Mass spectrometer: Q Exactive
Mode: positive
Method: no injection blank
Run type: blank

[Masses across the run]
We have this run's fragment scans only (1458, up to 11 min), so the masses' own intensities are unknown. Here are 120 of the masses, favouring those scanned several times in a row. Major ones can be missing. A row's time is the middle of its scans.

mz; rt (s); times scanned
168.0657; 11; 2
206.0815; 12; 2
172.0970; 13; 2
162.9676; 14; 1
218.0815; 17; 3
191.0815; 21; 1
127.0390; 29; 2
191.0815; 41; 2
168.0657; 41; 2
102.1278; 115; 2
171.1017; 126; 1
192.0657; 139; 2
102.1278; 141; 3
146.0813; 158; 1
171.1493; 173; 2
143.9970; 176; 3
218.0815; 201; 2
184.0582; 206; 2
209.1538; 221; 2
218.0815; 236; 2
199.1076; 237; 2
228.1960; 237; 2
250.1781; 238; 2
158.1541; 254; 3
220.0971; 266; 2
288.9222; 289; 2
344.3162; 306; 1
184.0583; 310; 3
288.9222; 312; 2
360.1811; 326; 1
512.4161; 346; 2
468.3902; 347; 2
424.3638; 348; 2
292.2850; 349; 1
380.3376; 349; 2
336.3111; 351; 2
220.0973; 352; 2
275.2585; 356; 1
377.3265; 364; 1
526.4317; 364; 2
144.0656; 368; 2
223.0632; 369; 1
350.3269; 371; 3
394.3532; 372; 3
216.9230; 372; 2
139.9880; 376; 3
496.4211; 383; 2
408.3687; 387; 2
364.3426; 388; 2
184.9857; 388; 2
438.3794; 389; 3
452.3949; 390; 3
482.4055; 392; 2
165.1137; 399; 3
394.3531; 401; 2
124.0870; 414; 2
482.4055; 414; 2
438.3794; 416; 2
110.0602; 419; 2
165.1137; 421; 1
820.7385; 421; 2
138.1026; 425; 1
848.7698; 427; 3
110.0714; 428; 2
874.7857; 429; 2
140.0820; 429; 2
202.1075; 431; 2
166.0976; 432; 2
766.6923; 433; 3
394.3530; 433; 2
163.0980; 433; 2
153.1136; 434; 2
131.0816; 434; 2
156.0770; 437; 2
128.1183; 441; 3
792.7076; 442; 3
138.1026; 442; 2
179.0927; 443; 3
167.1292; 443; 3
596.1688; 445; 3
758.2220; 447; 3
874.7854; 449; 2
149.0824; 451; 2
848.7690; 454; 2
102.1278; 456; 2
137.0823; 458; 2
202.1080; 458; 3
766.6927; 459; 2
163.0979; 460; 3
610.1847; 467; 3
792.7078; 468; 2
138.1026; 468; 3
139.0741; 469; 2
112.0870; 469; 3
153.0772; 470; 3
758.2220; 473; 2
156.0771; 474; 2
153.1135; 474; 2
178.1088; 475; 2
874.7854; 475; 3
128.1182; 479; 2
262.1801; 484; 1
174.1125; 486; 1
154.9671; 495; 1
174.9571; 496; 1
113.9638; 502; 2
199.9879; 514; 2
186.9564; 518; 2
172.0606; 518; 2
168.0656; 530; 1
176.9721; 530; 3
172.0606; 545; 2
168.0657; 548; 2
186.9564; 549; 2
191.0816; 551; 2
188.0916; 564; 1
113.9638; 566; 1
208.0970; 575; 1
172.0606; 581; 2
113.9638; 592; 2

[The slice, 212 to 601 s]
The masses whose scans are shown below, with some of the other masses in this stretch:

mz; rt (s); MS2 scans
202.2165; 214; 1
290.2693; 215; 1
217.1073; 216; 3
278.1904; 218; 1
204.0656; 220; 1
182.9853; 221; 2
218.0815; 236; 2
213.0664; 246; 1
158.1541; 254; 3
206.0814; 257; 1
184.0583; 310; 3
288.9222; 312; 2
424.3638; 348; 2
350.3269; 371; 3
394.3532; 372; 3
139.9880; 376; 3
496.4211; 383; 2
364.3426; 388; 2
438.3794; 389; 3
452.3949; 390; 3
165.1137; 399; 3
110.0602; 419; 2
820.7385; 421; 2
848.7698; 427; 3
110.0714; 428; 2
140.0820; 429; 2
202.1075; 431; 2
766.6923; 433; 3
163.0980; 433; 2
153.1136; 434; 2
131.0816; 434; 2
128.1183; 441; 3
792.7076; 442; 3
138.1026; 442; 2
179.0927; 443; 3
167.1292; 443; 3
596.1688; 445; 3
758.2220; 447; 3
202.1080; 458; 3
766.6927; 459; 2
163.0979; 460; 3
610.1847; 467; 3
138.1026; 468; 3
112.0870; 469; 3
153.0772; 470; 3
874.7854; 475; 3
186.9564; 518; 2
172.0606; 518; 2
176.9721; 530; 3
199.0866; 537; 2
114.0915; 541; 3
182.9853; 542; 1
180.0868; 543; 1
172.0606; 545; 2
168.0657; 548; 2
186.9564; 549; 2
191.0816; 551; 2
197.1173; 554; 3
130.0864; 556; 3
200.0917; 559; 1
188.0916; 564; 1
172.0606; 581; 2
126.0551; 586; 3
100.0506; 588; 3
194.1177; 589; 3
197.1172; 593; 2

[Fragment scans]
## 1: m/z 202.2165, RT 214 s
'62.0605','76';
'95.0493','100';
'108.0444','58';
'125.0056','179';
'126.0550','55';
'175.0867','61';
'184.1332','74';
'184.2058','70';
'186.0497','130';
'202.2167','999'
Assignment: Composition C12H28NO+; not identified further. A better scan would help confirm this.

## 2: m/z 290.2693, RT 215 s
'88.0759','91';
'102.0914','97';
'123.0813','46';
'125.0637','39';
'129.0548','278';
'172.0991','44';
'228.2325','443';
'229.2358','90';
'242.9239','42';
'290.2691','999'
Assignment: [M+H]+ of C16H35NO3; a weak lead is 2-[decyl-[2-(2-hydroxyethoxy)ethyl]amino]ethanol, CCCCCCCCCCN(CCO)CCOCCO or something close to it.
Peaks:
  m/z 88.0759 C4H10NO+
  m/z 102.0914 C5H12NO+
  m/z 123.0813 C8H11O+
  m/z 228.2325 C14H30NO+
  m/z 290.2691 precursor

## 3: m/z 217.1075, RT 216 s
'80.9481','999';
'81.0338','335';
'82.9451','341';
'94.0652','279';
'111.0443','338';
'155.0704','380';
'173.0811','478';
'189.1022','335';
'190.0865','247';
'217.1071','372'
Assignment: Best ion formula, uncertain: C10H17O5+. This spectrum alone may not be enough to confirm it. Some main peaks are unassigned, so the spectrum may be mixed.

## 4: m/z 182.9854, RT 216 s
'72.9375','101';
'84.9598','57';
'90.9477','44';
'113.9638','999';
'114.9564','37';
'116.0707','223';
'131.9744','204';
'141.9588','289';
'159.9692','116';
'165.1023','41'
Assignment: Likely inorganic or metal-containing ion.

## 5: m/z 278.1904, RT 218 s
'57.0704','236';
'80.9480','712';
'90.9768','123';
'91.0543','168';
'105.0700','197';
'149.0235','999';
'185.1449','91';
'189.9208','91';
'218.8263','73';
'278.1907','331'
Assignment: Composition C20H24N+; not identified further. A better scan would help confirm this. Some main peaks are unassigned, so the spectrum may be mixed.

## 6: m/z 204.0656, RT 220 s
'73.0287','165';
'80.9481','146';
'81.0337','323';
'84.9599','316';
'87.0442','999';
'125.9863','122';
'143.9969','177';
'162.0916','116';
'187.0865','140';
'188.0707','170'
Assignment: Best ion formula, uncertain: C11H10NO3+.

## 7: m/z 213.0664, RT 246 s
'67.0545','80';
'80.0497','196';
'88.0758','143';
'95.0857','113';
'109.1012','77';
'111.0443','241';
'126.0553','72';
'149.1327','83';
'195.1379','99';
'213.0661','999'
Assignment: Best ion formula, uncertain: C12H9N2O2+. A better scan would help confirm this.

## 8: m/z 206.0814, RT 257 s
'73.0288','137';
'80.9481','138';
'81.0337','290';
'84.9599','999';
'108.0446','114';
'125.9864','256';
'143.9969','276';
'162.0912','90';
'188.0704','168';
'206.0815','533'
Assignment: Best ion formula, uncertain: C11H12NO3+. This spectrum alone may not be enough to confirm it.

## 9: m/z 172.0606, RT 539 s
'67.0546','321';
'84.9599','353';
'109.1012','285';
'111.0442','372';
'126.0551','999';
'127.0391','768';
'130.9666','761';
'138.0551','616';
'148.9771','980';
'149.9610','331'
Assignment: Best ion formula, uncertain: C7H10NO4+.

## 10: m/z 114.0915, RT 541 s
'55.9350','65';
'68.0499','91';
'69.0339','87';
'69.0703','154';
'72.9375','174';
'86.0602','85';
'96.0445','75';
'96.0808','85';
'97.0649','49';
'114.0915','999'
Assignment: Ion C6H12NO+, likely [M+H]+ of C6H11NO; structure open.
Chance of each structure:
  0.21 Caprolactam, OC1=NCCCCC1 as [M+H]+
  0.04 1-imino-4-methylpentan-2-one, CC(C)CC(=O)C=N as [M+H]+
  0.03 Aminocaproic acid, NCCCCCC(=O)O as [M+H-H2O]+
  0.72 other
Peaks:
  m/z 68.0499 C4H6N+
  m/z 69.0339 C4H5O+
  m/z 69.0703 C5H9+
  m/z 86.0602 C4H8NO+
  m/z 96.0808 C6H10N+
  m/z 97.0649 C6H9O+
  m/z 114.0915 precursor

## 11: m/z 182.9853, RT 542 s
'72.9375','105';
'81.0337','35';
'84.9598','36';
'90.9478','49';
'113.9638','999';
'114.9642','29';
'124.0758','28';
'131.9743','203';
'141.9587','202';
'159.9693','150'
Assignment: Likely inorganic or metal-containing ion.

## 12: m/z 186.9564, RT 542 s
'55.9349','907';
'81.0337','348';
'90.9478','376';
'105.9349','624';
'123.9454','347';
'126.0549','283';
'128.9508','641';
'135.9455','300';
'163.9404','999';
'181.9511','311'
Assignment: Likely inorganic or metal-containing ion.

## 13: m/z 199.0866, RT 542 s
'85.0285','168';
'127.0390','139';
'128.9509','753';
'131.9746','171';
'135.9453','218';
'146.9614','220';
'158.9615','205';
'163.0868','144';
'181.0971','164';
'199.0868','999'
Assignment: Composition C12H11N2O+; not identified further. Another ion of the same compound would help confirm this. Some main peaks are unassigned, so the spectrum may be mixed.

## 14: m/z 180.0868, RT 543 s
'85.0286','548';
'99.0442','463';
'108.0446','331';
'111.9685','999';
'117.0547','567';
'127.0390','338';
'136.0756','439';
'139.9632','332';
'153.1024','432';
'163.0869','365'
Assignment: Composition C6H14NO5+; not identified further. Some main peaks are unassigned, so the spectrum may be mixed.

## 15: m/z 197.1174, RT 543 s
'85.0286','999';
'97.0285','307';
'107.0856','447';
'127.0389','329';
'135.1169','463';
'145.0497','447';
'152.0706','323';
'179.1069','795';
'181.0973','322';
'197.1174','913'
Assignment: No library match. No formula scored well. Precursor loses H2O to 179.1069. Fragments with one fitting formula: 152.0706 C8H10NO2+, 135.1169 C10H15+, 127.0389 C6H7O3+, 107.0856 C8H11+, 97.0285 C5H5O2+, 85.0286 C4H5O2+.

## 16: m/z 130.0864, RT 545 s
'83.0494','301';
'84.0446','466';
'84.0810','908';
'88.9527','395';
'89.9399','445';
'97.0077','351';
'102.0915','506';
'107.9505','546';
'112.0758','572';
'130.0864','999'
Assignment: Ion C6H12NO2+, likely [M+H]+ of C6H11NO2; structure open.
Peaks:
  m/z 83.0494 C5H7O+
  m/z 84.0446 C4H6NO+
  m/z 84.0810 C5H10N+
  m/z 102.0915 C5H12NO+
  m/z 112.0758 C6H10NO+
  m/z 130.0864 precursor

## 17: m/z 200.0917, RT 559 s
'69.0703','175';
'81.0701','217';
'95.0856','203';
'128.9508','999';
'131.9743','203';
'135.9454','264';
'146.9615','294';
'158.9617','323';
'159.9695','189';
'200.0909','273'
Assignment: Best ion formula, uncertain: C9H14NO4+. Some main peaks are unassigned, so the spectrum may be mixed.

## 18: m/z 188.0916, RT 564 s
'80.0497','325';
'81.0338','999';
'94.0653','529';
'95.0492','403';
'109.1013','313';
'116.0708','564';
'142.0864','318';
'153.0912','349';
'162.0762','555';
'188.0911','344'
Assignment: Best ion formula, uncertain: C8H14NO4+. This spectrum alone may not be enough to confirm it.
Peaks:
  m/z 80.0497 C5H6N+
  m/z 81.0338 C5H5O+
  m/z 94.0653 C6H8N+
  m/z 95.0492 C6H7O+
  m/z 116.0708 C5H10NO2+
  m/z 142.0864 C7H12NO2+
  m/z 162.0762 C6H12NO4+
  m/z 188.0911 precursor

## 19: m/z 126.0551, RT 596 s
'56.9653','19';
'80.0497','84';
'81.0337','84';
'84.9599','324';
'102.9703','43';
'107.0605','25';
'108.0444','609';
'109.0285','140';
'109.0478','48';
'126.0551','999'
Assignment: Ion C6H8NO2+, likely [M+H]+ of C6H7NO2; structure open. Class: Phenols.
Chance of each structure for C6H7NO2 [M+H]+:
  0.04 4-aminobenzene-1,3-diol, Nc1ccc(O)cc1O
  0.04 4-Aminocatechol, Nc1ccc(O)c(O)c1
  0.04 3-aminobenzene-1,2-diol, Nc1cccc(O)c1O
  0.04 2-aminobenzene-1,3-diol, Nc1c(O)cccc1O
  0.04 aminohydroquinone, Nc1cc(O)ccc1O
  0.80 other
Peaks:
  m/z 80.0497 C5H6N+
  m/z 81.0337 C5H5O+
  m/z 108.0444 C6H6NO+
  m/z 109.0285 C6H5O2+
  m/z 126.0551 precursor

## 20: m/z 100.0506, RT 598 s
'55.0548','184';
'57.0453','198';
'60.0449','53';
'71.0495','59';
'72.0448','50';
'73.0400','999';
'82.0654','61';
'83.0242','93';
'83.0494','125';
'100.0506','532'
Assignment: Ion C3H6N3O+, likely [M+H]+ of C3H5N3O; structure open.
Chance of each structure for C3H5N3O [M+H]+:
  0.13 cyanomethylurea, N#CCNC(N)=O
  0.07 5-amino-1H-imidazol-4-ol, Nc1[nH]cnc1O
  0.06 N=C1OC(=N)C1N (in silico)
  0.05 4-amino-1,3-dihydroimidazol-2-one, Nc1c[nH]c(=O)[nH]1
  0.05 2,5-dihydro-1H-1,3,5-triazin-6-one, O=C1NC=NCN1
  0.64 other
Peaks:
  m/z 57.0453 C2H5N2+
  m/z 60.0449 C2H6NO+
  m/z 73.0400 C2H5N2O+
  m/z 83.0242 C3H3N2O+
  m/z 100.0506 precursor

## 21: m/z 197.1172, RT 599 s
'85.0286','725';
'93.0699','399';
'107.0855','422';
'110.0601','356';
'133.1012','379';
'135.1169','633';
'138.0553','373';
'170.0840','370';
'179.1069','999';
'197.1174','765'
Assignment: Formula only (level 4): ion C11H17O3+; adduct uncertain.
Peaks:
  m/z 85.0286 C4H5O2+
  m/z 93.0699 C7H9+
  m/z 107.0855 C8H11+
  m/z 133.1012 C10H13+
  m/z 135.1169 C10H15+
  m/z 179.1069 C11H15O2+
  m/z 197.1174 precursor

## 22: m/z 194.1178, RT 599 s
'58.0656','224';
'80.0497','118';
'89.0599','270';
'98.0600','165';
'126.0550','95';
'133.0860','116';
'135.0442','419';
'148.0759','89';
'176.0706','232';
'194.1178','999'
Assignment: Composition C11H16NO2+; not identified further.
Chance of each structure:
  0.16 (3-carboxyphenyl)methyl-trimethylazanium, C[N+](C)(C)Cc1cccc(C(=O)O)c1 as [M]+
  0.15 (4-carboxyphenyl)methyl-trimethylazanium, C[N+](C)(C)Cc1ccc(C(=O)O)cc1 as [M]+
  0.08 1,3-Benzodioxolylbutanamine, CCC(N)Cc1ccc2c(c1)OCO2 as [M+H]+
  0.03 C[N+](C)(C)Cc1ccc2c(c1)OCO2 as [M]+ (in silico)
  0.58 other
Peaks:
  m/z 58.0656 C3H8N+
  m/z 80.0497 C5H6N+
  m/z 98.0600 C5H8NO+
  m/z 126.0550 C6H8NO2+
  m/z 135.0442 C8H7O2+
  m/z 148.0759 C9H10NO+
  m/z 194.1178 precursor

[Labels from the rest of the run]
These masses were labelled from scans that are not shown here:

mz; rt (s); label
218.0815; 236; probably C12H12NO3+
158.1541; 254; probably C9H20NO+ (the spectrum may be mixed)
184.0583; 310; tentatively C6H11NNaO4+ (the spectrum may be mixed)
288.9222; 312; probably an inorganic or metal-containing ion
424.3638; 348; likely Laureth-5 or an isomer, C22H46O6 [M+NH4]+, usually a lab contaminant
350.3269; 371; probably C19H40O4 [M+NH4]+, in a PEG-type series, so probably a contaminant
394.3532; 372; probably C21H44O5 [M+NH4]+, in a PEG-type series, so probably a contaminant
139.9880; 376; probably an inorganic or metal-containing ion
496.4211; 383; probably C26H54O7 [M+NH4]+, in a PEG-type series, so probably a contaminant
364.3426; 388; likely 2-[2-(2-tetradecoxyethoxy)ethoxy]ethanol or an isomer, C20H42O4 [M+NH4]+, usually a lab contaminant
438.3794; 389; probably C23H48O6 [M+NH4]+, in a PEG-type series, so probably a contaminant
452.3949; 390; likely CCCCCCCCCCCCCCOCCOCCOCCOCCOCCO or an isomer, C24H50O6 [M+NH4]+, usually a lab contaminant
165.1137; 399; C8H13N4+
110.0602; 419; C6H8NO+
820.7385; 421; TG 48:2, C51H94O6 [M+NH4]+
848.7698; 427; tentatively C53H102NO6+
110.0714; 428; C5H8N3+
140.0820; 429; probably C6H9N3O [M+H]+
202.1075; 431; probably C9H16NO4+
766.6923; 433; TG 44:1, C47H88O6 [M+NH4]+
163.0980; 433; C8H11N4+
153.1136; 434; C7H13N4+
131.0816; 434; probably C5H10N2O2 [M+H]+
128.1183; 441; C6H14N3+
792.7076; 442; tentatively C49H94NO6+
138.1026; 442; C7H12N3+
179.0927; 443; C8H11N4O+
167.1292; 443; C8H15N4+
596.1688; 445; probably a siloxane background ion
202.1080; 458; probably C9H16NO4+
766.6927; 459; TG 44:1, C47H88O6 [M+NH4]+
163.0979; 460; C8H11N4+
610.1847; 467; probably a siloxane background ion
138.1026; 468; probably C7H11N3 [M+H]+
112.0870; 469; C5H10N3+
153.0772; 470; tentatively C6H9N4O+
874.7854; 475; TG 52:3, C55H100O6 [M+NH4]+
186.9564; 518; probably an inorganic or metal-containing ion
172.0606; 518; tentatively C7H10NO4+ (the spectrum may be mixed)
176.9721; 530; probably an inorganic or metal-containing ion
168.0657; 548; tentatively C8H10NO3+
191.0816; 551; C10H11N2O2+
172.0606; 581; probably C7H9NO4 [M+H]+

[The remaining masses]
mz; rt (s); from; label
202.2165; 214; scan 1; probably C12H28NO+
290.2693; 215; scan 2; tentatively 2-[decyl-[2-(2-hydroxyethoxy)ethyl]amino]ethanol or an isomer, C16H35NO3 [M+H]+, usually a lab contaminant
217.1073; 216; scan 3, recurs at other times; tentatively C10H17O5+ (the spectrum may be mixed) (perhaps background, or a peak's tail)
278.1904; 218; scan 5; probably C20H24N+ (the spectrum may be mixed)
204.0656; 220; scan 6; tentatively C11H10NO3+
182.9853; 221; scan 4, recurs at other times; probably an inorganic or metal-containing ion (perhaps background, or a peak's tail)
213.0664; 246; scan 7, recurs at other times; tentatively C12H9N2O2+ (perhaps background, or a peak's tail)
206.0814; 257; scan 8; tentatively C11H12NO3+
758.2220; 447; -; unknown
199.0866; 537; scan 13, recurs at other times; probably C12H11N2O+ (the spectrum may be mixed) (perhaps background, or a peak's tail)
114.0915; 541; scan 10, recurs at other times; probably C6H11NO [M+H]+ (perhaps background, or a peak's tail)
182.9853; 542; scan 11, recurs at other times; probably an inorganic or metal-containing ion (perhaps background, or a peak's tail)
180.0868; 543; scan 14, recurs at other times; probably C6H14NO5+ (the spectrum may be mixed) (perhaps background, or a peak's tail)
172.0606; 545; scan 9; tentatively C7H10NO4+
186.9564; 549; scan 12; probably an inorganic or metal-containing ion
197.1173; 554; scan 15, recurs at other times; unknown (perhaps background, or a peak's tail)
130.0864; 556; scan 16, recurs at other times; probably C6H11NO2 [M+H]+ (perhaps background, or a peak's tail)
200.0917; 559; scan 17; tentatively C9H14NO4+ (the spectrum may be mixed)
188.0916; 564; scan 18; tentatively C8H14NO4+
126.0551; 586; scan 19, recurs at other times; probably C6H7NO2 [M+H]+ (perhaps background, or a peak's tail)
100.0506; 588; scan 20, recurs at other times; probably C3H5N3O [M+H]+ (perhaps background, or a peak's tail)
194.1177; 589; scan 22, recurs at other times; C11H16NO2+ (perhaps background, or a peak's tail)
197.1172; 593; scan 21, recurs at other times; C11H17O3+ (perhaps background, or a peak's tail)